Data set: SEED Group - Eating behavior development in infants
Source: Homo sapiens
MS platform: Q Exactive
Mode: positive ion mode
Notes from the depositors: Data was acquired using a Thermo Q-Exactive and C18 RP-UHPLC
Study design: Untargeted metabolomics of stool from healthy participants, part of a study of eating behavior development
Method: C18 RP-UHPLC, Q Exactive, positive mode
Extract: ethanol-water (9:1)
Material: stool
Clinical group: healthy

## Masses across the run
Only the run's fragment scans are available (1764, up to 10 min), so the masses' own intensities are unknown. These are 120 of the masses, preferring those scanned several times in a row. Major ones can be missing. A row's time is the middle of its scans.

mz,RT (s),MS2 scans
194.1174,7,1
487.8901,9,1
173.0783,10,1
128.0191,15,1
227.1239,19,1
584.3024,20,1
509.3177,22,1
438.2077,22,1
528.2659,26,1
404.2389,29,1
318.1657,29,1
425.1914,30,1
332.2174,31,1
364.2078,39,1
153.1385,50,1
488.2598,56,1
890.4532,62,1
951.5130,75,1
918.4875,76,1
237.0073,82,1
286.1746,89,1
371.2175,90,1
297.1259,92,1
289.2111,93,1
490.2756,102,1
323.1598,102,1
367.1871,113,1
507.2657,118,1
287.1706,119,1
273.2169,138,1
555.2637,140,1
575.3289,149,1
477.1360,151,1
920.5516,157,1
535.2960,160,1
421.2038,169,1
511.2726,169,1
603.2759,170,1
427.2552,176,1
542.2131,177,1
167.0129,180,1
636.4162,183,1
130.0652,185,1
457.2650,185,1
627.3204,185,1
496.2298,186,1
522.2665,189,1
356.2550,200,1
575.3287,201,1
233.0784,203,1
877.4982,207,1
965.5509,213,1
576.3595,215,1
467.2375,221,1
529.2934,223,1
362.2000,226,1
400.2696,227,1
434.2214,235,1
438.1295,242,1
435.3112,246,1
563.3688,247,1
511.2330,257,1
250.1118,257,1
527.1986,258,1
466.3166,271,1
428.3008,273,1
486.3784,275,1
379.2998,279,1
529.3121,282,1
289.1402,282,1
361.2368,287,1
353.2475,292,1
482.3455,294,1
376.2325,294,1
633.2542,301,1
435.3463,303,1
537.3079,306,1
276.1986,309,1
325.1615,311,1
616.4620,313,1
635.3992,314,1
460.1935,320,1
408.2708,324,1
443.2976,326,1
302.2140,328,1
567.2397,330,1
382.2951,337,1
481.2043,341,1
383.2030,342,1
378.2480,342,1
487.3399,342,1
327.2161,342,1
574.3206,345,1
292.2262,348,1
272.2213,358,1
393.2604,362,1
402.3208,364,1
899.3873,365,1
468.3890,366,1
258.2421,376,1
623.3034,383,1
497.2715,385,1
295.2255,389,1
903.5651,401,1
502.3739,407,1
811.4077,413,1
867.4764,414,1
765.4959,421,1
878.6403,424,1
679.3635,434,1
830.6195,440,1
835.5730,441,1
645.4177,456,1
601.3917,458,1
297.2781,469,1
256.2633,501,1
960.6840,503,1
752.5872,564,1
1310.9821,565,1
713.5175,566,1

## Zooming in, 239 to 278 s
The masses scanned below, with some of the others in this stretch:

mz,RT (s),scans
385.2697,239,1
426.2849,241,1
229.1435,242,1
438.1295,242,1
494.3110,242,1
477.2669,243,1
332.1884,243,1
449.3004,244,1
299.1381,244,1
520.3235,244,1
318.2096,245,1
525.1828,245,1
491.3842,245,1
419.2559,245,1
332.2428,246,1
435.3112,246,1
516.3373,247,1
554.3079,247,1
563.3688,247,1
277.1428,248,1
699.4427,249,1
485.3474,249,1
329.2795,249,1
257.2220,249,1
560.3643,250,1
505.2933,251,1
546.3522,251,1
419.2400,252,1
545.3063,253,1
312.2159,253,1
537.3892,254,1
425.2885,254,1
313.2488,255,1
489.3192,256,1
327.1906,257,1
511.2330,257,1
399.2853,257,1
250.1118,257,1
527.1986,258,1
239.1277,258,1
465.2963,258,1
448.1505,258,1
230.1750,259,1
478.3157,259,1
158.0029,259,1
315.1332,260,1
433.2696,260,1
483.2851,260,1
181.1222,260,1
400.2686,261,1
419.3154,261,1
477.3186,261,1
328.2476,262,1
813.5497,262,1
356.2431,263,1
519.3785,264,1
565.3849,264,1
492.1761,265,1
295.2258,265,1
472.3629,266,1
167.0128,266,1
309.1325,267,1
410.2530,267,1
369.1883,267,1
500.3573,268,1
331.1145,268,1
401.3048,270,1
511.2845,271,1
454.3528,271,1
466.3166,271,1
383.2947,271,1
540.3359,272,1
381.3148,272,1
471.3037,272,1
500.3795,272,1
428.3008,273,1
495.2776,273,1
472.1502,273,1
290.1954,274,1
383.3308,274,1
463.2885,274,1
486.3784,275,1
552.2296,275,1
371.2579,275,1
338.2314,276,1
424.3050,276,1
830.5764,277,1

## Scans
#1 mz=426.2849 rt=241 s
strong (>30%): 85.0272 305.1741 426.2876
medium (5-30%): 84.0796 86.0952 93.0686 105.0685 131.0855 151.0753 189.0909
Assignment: Assigned ions: 189.0909 C12H13O2+, 151.0753 C9H11O2+, 131.0855 C10H11+. [M+H]+ of CAR 16:3;O2, C23H39NO6 (rule-based lipid annotation). Only the carbons, unsaturation and extra oxygens of the chain are known.

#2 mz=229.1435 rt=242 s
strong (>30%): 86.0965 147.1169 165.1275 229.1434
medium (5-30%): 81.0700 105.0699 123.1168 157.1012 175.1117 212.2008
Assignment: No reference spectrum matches. Formula: undetermined. Losses from the precursor: 3 H2O to 175.1117, CH2O2 + H2O to 165.1275. Small ions: 165.1275 C11H17O+, 123.1168 C9H15+, 86.0965 C5H12N+, 81.0700 C6H9+.

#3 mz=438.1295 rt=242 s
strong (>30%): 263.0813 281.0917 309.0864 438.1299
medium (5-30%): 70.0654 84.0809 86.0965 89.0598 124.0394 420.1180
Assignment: Assigned product ions: 309.0864 C17H13N2O4+, 263.0813 C16H11N2O2+. Likely formula C22H19N3O7 ([M+H]+, ion C22H20N3O7+). Confidence 0.90. Likely class: Carboxylic acids and derivatives.
Candidates for C22H19N3O7 [M+H]+, with the chance of each:
  O=C(O)CCC(NC(=O)c1cc2c([nH]c3ccccc32)c(-c2ccc(CO)o2)n1)C(=O)O (in silico), p=0.21
  not listed, p=0.79

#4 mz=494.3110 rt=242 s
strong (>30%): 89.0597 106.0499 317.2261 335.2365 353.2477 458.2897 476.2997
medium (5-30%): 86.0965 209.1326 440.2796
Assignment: Peaks explained: 458.2897 C27H40NO5+, 335.2365 C24H31O+, 317.2261 C24H29+, 106.0499 C3H8NO3+. Likely formula C27H43NO7 ([M+H]+, ion C27H44NO7+). Confidence 0.95. Likely class: Steroids and steroid derivatives.
Candidates for C27H43NO7 [M+H]+, with the chance of each:
  CC(CCC(=O)NC(CO)C(=O)O)C1CCC2C3C(=O)CC4CC(O)CCC4(C)C3CC(O)C12C (in silico), p=0.11
  CC(CCC(=O)NC(CO)C(=O)O)C1CCC2C3C(=O)C(O)C4CC(O)CCC4(C)C3CCC12C (in silico), p=0.03
  not listed, p=0.86

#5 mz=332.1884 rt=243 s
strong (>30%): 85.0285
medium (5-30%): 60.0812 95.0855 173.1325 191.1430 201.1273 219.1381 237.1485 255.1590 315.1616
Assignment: Assigned product ions: 255.1590 C14H23O4+, 237.1485 C14H21O3+, 219.1381 C14H19O2+, 201.1273 C14H17O+, 173.1325 C13H17+, 85.0285 C4H5O2+. Tentative composition C16H30NO4S+. Confidence 0.78.

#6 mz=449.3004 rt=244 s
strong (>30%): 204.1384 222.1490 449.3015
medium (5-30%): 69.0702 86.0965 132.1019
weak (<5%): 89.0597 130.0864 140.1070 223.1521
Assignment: Fragments: 222.1490 C13H20NO2+, 204.1384 C13H18NO+. Tentative composition C25H41N2O5+. Confidence 0.51.

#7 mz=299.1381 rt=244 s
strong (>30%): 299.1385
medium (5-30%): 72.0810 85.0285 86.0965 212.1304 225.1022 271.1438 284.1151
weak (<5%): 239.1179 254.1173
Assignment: Assigned product ions: 271.1438 C16H19N2O2+, 225.1022 C14H13N2O+, 86.0965 C5H12N+, 85.0285 C4H5O2+. Composition C17H19N2O3+; not identified further. Confidence 0.97.

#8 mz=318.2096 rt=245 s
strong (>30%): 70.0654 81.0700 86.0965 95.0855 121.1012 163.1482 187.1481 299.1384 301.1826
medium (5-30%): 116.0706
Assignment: Composition C16H32NO3S+; not identified further. Confidence 0.91.

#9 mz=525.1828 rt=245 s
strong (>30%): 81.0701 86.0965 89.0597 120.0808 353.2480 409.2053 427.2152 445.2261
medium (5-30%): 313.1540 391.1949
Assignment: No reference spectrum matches. Ranked ion formulas (unconfirmed): C23H33N4O6S2+ 0.14. Losses from the precursor: SO3 to 445.2261. Small ions: 120.0808 C8H10N+, 89.0597 C4H9O2+, 86.0965 C5H12N+, 81.0701 C6H9+.

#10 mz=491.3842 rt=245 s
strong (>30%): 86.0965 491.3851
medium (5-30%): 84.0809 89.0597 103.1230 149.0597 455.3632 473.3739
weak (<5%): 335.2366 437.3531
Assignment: Assigned product ions: 473.3739 C29H49N2O3+, 86.0965 C5H12N+. Likely formula C29H50N2O4 ([M+H]+, ion C29H51N2O4+). Confidence 0.88. Likely class: Steroids and steroid derivatives.
Candidates for C29H50N2O4 [M+H]+, with the chance of each:
  CC(CCC(=O)NCCCCCN)C1CCC2C3C(=O)CC4CC(O)CCC4(C)C3CC(O)C12C (in silico), p=0.20
  not listed, p=0.80

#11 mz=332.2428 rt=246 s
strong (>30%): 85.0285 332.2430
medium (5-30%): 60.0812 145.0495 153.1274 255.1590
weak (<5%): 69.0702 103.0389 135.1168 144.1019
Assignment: acylcarnitine; CAR 10:0;O; C17H33NO5; [M+H]+.

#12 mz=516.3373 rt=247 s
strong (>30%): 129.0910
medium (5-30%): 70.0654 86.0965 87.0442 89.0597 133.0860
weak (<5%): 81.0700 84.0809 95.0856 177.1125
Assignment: Fragment formulas: 133.0860 C6H13O3+, 129.0910 C7H13O2+, 89.0597 C4H9O2+, 87.0442 C4H7O2+. Likely formula C23H46O11 ([M+NH4]+, ion C23H50NO11+). Confidence 0.93.

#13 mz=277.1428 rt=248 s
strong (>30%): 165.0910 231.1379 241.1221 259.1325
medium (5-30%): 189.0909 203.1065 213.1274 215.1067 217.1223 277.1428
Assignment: Composition C16H21O4+; not identified further. Confidence 1.00.

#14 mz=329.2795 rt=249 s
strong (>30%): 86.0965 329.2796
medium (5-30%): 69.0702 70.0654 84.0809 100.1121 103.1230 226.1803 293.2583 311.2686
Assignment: Fragment formulas: 311.2686 C18H35N2O2+, 293.2583 C18H33N2O+, 86.0965 C5H12N+, 69.0702 C5H9+. Composition C18H37N2O3+; not identified further. Confidence 0.99.

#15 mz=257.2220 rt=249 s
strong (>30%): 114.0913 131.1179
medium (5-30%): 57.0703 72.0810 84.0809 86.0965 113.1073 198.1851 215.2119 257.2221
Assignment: Fragment formulas: 198.1851 C12H24NO+, 131.1179 C6H15N2O+, 114.0913 C6H12NO+, 86.0965 C5H12N+, 72.0810 C4H10N+, 57.0703 C4H9+. Likely formula C14H28N2O2 ([M+H]+, ion C14H29N2O2+). Confidence 0.99. Likely class: Carboxylic acids and derivatives.
Candidates for C14H28N2O2 [M+H]+, with the chance of each:
  CCCCCCCC(=O)NCCCCNC(C)=O (in silico), p=0.22
  not listed, p=0.78

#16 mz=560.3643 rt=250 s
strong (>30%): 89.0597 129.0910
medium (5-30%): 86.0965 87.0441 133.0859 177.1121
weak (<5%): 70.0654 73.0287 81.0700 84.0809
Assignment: Fragment formulas: 177.1121 C8H17O4+, 133.0859 C6H13O3+, 129.0910 C7H13O2+, 89.0597 C4H9O2+. Likely formula C25H50O12 ([M+NH4]+, ion C25H54NO12+). Confidence 0.94.
Candidates for C25H50O12 [M+NH4]+, with the chance of each:
  CCC(C)C(=O)OCCOCCOCCOCCOCCOCCOCCOCCOCCOCCO, p=0.19
  CCCCC(=O)OCCOCCOCCOCCOCCOCCOCCOCCOCCOCCO (in silico), p=0.07
  CC(C)CC(=O)OCCOCCOCCOCCOCCOCCOCCOCCOCCOCCO (in silico), p=0.05
  not listed, p=0.69

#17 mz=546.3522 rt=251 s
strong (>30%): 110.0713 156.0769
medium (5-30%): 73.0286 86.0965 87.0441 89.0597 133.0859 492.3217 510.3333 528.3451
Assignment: Peaks explained: 156.0769 C6H10N3O2+, 110.0713 C5H8N3+. [M+H]+ of C30H47N3O6. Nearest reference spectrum His-CA, CC(CCC(=O)NC(Cc1c[nH]cn1)C(=O)O)C1CCC2C3C(O)CC4CC(O)CCC4(C)C3CC(O)C12C; the fit is partial, so an isomer is as likely. Could also be His-bMCA (CC(CCC(=O)NC(Cc1c[nH]cn1)C(=O)O)C1CCC2C3C(O)C(O)C4CC(O)CCC4(C)C3CCC12C).

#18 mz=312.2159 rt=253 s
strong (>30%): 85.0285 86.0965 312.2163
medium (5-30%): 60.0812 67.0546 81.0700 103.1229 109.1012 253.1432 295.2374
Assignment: Peaks explained: 86.0965 C5H12N+, 85.0285 C4H5O2+. Lipid: CAR 10:2 (C17H29NO4, [M+H]+). The chain is known only by its carbons and double bonds.

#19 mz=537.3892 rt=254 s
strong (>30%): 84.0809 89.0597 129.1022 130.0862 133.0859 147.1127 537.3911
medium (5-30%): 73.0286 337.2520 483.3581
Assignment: Peaks explained: 147.1127 C6H15N2O2+, 130.0862 C6H12NO2+, 129.1022 C6H13N2O+, 84.0809 C5H10N+. Lys-CA, CC(CCC(=O)NC(CCCCN)C(=O)O)C1CCC2C3C(O)CC4CC(O)CCC4(C)C3CC(O)C12C or a close isomer (C30H52N2O6, [M+H]+). Confidence 0.91. Likely class: Steroids and steroid derivatives.
Candidates for C30H52N2O6 [M+H]+, with the chance of each:
  Lys-CA, CC(CCC(=O)NC(CCCCN)C(=O)O)C1CCC2C3C(O)CC4CC(O)CCC4(C)C3CC(O)C12C, p=0.22
  not listed, p=0.78

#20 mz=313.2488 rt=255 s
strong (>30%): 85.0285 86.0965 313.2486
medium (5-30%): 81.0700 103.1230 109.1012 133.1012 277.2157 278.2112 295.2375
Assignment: Fragments: 295.2375 C17H31N2O2+, 278.2112 C17H28NO2+, 103.1230 C5H15N2+, 86.0965 C5H12N+, 85.0285 C4H5O2+, 81.0700 C6H9+. Composition C17H33N2O3+; not identified further. Confidence 0.98.

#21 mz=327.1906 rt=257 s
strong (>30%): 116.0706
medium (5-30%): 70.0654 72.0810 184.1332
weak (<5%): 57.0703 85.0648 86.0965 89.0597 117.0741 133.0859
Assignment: Fragments: 116.0706 C5H10NO2+, 70.0654 C4H8N+. Likely formula C16H26N2O5 ([M+H]+, ion C16H27N2O5+). Confidence 0.99. Likely class: Carboxylic acids and derivatives.
Candidates for C16H26N2O5 [M+H]+, with the chance of each:
  CC(C)CC(=O)C(=O)NC(C(=O)N1CCCC1C(=O)O)C(C)C (in silico), p=0.07
  CCC(C)C(=O)C(=O)NC(C(=O)N1CCCC1C(=O)O)C(C)C (in silico), p=0.05
  not listed, p=0.88

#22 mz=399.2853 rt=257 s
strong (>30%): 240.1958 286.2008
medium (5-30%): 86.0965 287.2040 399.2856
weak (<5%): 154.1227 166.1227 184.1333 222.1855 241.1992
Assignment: Assigned product ions: 286.2008 C15H28NO4+, 240.1958 C14H26NO2+, 86.0965 C5H12N+. Tentative composition C21H39N2O5+. Confidence 0.57.

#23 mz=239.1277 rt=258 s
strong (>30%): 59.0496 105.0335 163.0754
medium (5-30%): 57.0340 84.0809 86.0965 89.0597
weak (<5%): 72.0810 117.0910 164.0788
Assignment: Fragments: 163.0754 C10H11O2+, 105.0335 C7H5O+. Likely formula C13H18O4 ([M+H]+, ion C13H19O4+). Confidence 0.98.
Candidates for C13H18O4 [M+H]+, with the chance of each:
  2-[2-(2-methoxyethoxy)ethoxy]-1-phenylethanone, COCCOCCOCC(=O)c1ccccc1, p=0.14
  1-(2-hydroxypropoxy)propan-2-yl benzoate, CC(O)COCC(C)OC(=O)c1ccccc1, p=0.09
  not listed, p=0.77

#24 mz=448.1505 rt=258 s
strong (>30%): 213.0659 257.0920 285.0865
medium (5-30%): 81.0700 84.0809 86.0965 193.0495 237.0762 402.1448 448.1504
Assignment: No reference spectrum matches. Ranked ion formulas (unconfirmed): C24H22N3O6+ 0.72. Top candidate: [M+H]+ of C24H21N3O6. Under C24H22N3O6+: assigned product ions: 285.0865 C15H13N2O4+, 257.0920 C14H13N2O3+, 213.0659 C12H9N2O2+, 193.0495 C10H9O4+. Losses from the precursor: CH2O2 to 402.1448.

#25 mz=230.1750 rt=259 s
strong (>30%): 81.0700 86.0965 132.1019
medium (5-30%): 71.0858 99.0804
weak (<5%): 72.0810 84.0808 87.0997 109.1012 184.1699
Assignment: Peaks explained: 184.1699 C11H22NO+, 132.1019 C6H14NO2+, 99.0804 C6H11O+, 86.0965 C5H12N+, 81.0700 C6H9+, 71.0858 C5H11+. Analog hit: Leu-C7:0 | CCCCCCC(=O)NC(CC(C)C)C(=O)O | [M+H]+ | delta -14.0157 | -CH2. So [M+H]+ of C12H23NO3. Likely change: one CH2 fewer (demethylated form or lower homolog).

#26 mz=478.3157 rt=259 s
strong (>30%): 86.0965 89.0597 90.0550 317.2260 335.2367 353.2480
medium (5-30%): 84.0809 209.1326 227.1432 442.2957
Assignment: Fragment formulas: 442.2957 C27H40NO4+, 353.2480 C24H33O2+, 335.2367 C24H31O+, 317.2260 C24H29+, 90.0550 C3H8NO2+, 86.0965 C5H12N+. Likely formula C27H43NO6 ([M+H]+, ion C27H44NO6+). Confidence 0.93. Likely class: Steroids and steroid derivatives.

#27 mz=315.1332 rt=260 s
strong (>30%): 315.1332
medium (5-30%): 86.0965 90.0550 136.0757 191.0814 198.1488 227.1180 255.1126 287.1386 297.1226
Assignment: Peaks explained: 297.1226 C17H17N2O3+, 287.1386 C16H19N2O3+, 90.0550 C3H8NO2+, 86.0965 C5H12N+. Tentative composition C17H19N2O4+. Confidence 0.85.

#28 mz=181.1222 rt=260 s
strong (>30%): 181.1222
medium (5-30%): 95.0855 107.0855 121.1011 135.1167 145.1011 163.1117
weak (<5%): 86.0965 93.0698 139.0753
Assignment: Neutral losses: H2O (water) to 163.1117, CH2O2 (formic acid (or H2O + CO)) to 135.1167, C3H6O2 (methyl acetate or propionic acid) to 107.0855. [M+H]+, C11H16O2, CC1(C)CCCC2(C)OC(=O)C=C12, Dihydroactinidiolide [level 2]. Class: Organoheterocyclic compounds > Benzofurans.

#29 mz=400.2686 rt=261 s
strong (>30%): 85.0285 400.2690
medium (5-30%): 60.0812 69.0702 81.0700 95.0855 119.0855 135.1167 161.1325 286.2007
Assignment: Assigned product ions: 286.2007 C15H28NO4+, 161.1325 C12H17+, 95.0855 C7H11+, 85.0285 C4H5O2+, 81.0700 C6H9+, 60.0812 C3H10N+. Lipid: CAR 14:2;O2 (C21H37NO6, [M+H]+).

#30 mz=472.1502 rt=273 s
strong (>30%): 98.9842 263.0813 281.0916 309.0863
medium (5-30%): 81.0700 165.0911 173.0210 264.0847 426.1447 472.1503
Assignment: Fragments: 309.0863 C17H13N2O4+, 263.0813 C16H11N2O2+. Likely formula C26H21N3O6 ([M+H]+, ion C26H22N3O6+). Confidence 0.95.
Candidates for C26H21N3O6 [M+H]+, with the chance of each:
  O=C(NC(Cc1ccc(O)cc1)C(=O)O)c1cc2c([nH]c3ccccc32)c(-c2ccc(CO)o2)n1 (in silico), p=0.20
  not listed, p=0.80

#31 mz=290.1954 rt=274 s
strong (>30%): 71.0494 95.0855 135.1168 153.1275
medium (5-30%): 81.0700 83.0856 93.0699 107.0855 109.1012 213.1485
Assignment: Peaks explained: 213.1485 C12H21O3+, 153.1275 C10H17O+, 135.1168 C10H15+, 107.0855 C8H11+, 95.0855 C7H11+, 71.0494 C4H7O+. Likely formula C14H24O5 ([M+NH4]+, ion C14H28NO5+). Confidence 0.83.

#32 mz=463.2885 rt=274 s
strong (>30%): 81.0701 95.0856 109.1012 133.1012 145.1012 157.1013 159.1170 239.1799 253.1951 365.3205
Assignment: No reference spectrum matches. Formula: undetermined. Small ions: 157.1013 C12H13+, 133.1012 C10H13+, 109.1012 C8H13+, 95.0856 C7H11+, 81.0701 C6H9+.

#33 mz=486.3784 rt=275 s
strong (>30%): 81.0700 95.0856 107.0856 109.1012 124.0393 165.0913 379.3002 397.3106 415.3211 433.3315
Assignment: Fragments: 415.3211 C27H43O3+, 397.3106 C27H41O2+, 124.0393 C6H6NO2+. Tentative composition C27H52NO6+. Confidence 0.82.

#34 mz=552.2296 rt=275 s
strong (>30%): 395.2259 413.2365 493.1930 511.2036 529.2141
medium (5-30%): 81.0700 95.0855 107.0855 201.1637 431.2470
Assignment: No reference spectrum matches. Formula: undetermined. Small ions: 107.0855 C8H11+, 95.0855 C7H11+, 81.0700 C6H9+.

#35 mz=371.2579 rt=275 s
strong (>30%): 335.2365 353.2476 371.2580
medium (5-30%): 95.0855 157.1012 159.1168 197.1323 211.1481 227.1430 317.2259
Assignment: Assigned ions: 353.2476 C24H33O2+, 335.2365 C24H31O+, 317.2259 C24H29+, 197.1323 C15H17+. Composition C24H35O3+; not identified further. Confidence 1.00. Likely class: Steroids and steroid derivatives.

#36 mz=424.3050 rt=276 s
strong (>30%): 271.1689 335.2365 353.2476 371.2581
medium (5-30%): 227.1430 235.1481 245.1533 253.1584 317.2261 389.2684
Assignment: Assigned ions: 353.2476 C24H33O2+, 335.2365 C24H31O+. Tentatively 7-Ketodeoxycholic acid, CC(CCC(=O)O)C1CCC2C3C(=O)CC4CC(O)CCC4(C)C3CC(O)C12C (C24H38O5, [M+NH4]+). Confidence 0.67. Likely class: Steroids and steroid derivatives.
Candidates for C24H38O5 [M+NH4]+, with the chance of each:
  7-Ketodeoxycholic acid, CC(CCC(=O)O)C1CCC2C3C(=O)CC4CC(O)CCC4(C)C3CC(O)C12C, p=0.67
  not listed, p=0.33

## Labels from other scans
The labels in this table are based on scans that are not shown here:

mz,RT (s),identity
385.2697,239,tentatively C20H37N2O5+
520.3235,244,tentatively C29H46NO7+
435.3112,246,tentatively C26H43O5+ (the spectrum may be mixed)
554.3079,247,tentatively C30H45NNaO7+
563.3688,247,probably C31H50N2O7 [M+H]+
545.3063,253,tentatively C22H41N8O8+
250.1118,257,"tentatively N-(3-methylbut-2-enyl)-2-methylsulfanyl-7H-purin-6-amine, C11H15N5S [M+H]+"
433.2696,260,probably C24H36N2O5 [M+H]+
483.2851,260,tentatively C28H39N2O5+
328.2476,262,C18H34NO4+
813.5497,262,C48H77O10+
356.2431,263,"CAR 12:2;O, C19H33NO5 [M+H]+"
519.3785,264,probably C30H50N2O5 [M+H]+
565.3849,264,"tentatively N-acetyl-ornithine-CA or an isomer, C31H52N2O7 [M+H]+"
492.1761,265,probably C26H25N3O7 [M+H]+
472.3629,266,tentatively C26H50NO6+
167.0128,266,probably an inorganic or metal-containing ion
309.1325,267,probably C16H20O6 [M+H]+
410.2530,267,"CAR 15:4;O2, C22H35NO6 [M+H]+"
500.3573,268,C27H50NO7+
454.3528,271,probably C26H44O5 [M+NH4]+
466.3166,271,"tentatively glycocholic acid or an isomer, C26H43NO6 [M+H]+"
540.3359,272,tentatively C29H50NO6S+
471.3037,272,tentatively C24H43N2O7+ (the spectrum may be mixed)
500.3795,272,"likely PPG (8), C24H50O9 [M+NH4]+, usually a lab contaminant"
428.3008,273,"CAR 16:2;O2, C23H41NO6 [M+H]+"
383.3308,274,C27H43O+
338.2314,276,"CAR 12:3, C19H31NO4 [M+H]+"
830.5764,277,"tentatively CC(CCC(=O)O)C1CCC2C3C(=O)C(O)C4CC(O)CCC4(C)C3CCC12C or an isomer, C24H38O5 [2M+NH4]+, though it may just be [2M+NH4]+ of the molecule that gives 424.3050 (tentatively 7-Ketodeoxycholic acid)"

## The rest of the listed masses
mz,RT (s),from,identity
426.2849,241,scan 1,"CAR 16:3;O2, C23H39NO6 [M+H]+"
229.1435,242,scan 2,unassigned
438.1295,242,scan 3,probably C22H19N3O7 [M+H]+
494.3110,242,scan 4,probably C27H43NO7 [M+H]+
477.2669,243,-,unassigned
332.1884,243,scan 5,tentatively C16H30NO4S+
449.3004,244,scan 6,tentatively C25H41N2O5+
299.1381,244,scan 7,C17H19N2O3+
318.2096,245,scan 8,C16H32NO3S+
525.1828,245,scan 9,unassigned
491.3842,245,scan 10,probably C29H50N2O4 [M+H]+
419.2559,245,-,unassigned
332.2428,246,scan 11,"CAR 10:0;O, C17H33NO5 [M+H]+"
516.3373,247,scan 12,probably C23H46O11 [M+NH4]+
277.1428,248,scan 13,C16H21O4+
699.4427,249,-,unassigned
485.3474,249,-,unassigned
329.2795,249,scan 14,C18H37N2O3+
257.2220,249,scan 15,probably C14H28N2O2 [M+H]+
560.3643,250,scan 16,probably C25H50O12 [M+NH4]+
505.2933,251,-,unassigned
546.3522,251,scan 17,"tentatively His-CA or an isomer, C30H47N3O6 [M+H]+"
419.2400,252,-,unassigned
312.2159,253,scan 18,"CAR 10:2, C17H29NO4 [M+H]+"
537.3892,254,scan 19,"Lys-CA or an isomer, C30H52N2O6 [M+H]+"
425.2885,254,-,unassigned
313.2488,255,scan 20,C17H33N2O3+
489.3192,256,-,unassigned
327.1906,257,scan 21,probably C16H26N2O5 [M+H]+
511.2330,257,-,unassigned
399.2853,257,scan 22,tentatively C21H39N2O5+
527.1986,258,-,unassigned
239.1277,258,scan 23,probably C13H18O4 [M+H]+
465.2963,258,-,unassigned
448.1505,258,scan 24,unassigned
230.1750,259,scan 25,probably C12H23NO3 [M+H]+
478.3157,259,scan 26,probably C27H43NO6 [M+H]+
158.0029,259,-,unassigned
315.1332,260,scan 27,tentatively C17H19N2O4+
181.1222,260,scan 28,"putatively Dihydroactinidiolide, C11H16O2 [M+H]+"
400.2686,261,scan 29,"CAR 14:2;O2, C21H37NO6 [M+H]+"
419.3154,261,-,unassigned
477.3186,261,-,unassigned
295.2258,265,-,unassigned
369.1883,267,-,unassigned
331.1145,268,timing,probably [M+Na]+ of the molecule that gives 309.1325 (C16H20O6)
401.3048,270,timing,probably [M+H-2H2O]+ of the molecule that gives 454.3528 (C26H44O5)
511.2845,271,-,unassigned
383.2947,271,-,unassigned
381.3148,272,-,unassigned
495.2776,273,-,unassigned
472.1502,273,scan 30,probably C26H21N3O6 [M+H]+
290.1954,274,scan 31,probably C14H24O5 [M+NH4]+
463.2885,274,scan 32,unassigned
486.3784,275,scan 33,tentatively C27H52NO6+
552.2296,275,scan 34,unassigned
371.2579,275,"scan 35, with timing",probably [M+H-2H2O]+ of the molecule that gives 424.3050 (tentatively 7-Ketodeoxycholic acid)
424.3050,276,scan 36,"tentatively 7-Ketodeoxycholic acid, C24H38O5 [M+NH4]+"

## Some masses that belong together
- At 267 s, 2 masses probably come from one molecule, C16H20O6: 309.1325 [M+H]+ and 331.1145 [M+Na]+.
- At 271 s, 2 masses probably come from one molecule, C26H44O5: 454.3528 [M+NH4]+ and 401.3048 [M+H-2H2O]+.
- At 276 s, 2 masses probably come from one molecule, tentatively 7-Ketodeoxycholic acid (C24H38O5): 424.3050 [M+NH4]+ and 371.2579 [M+H-2H2O]+.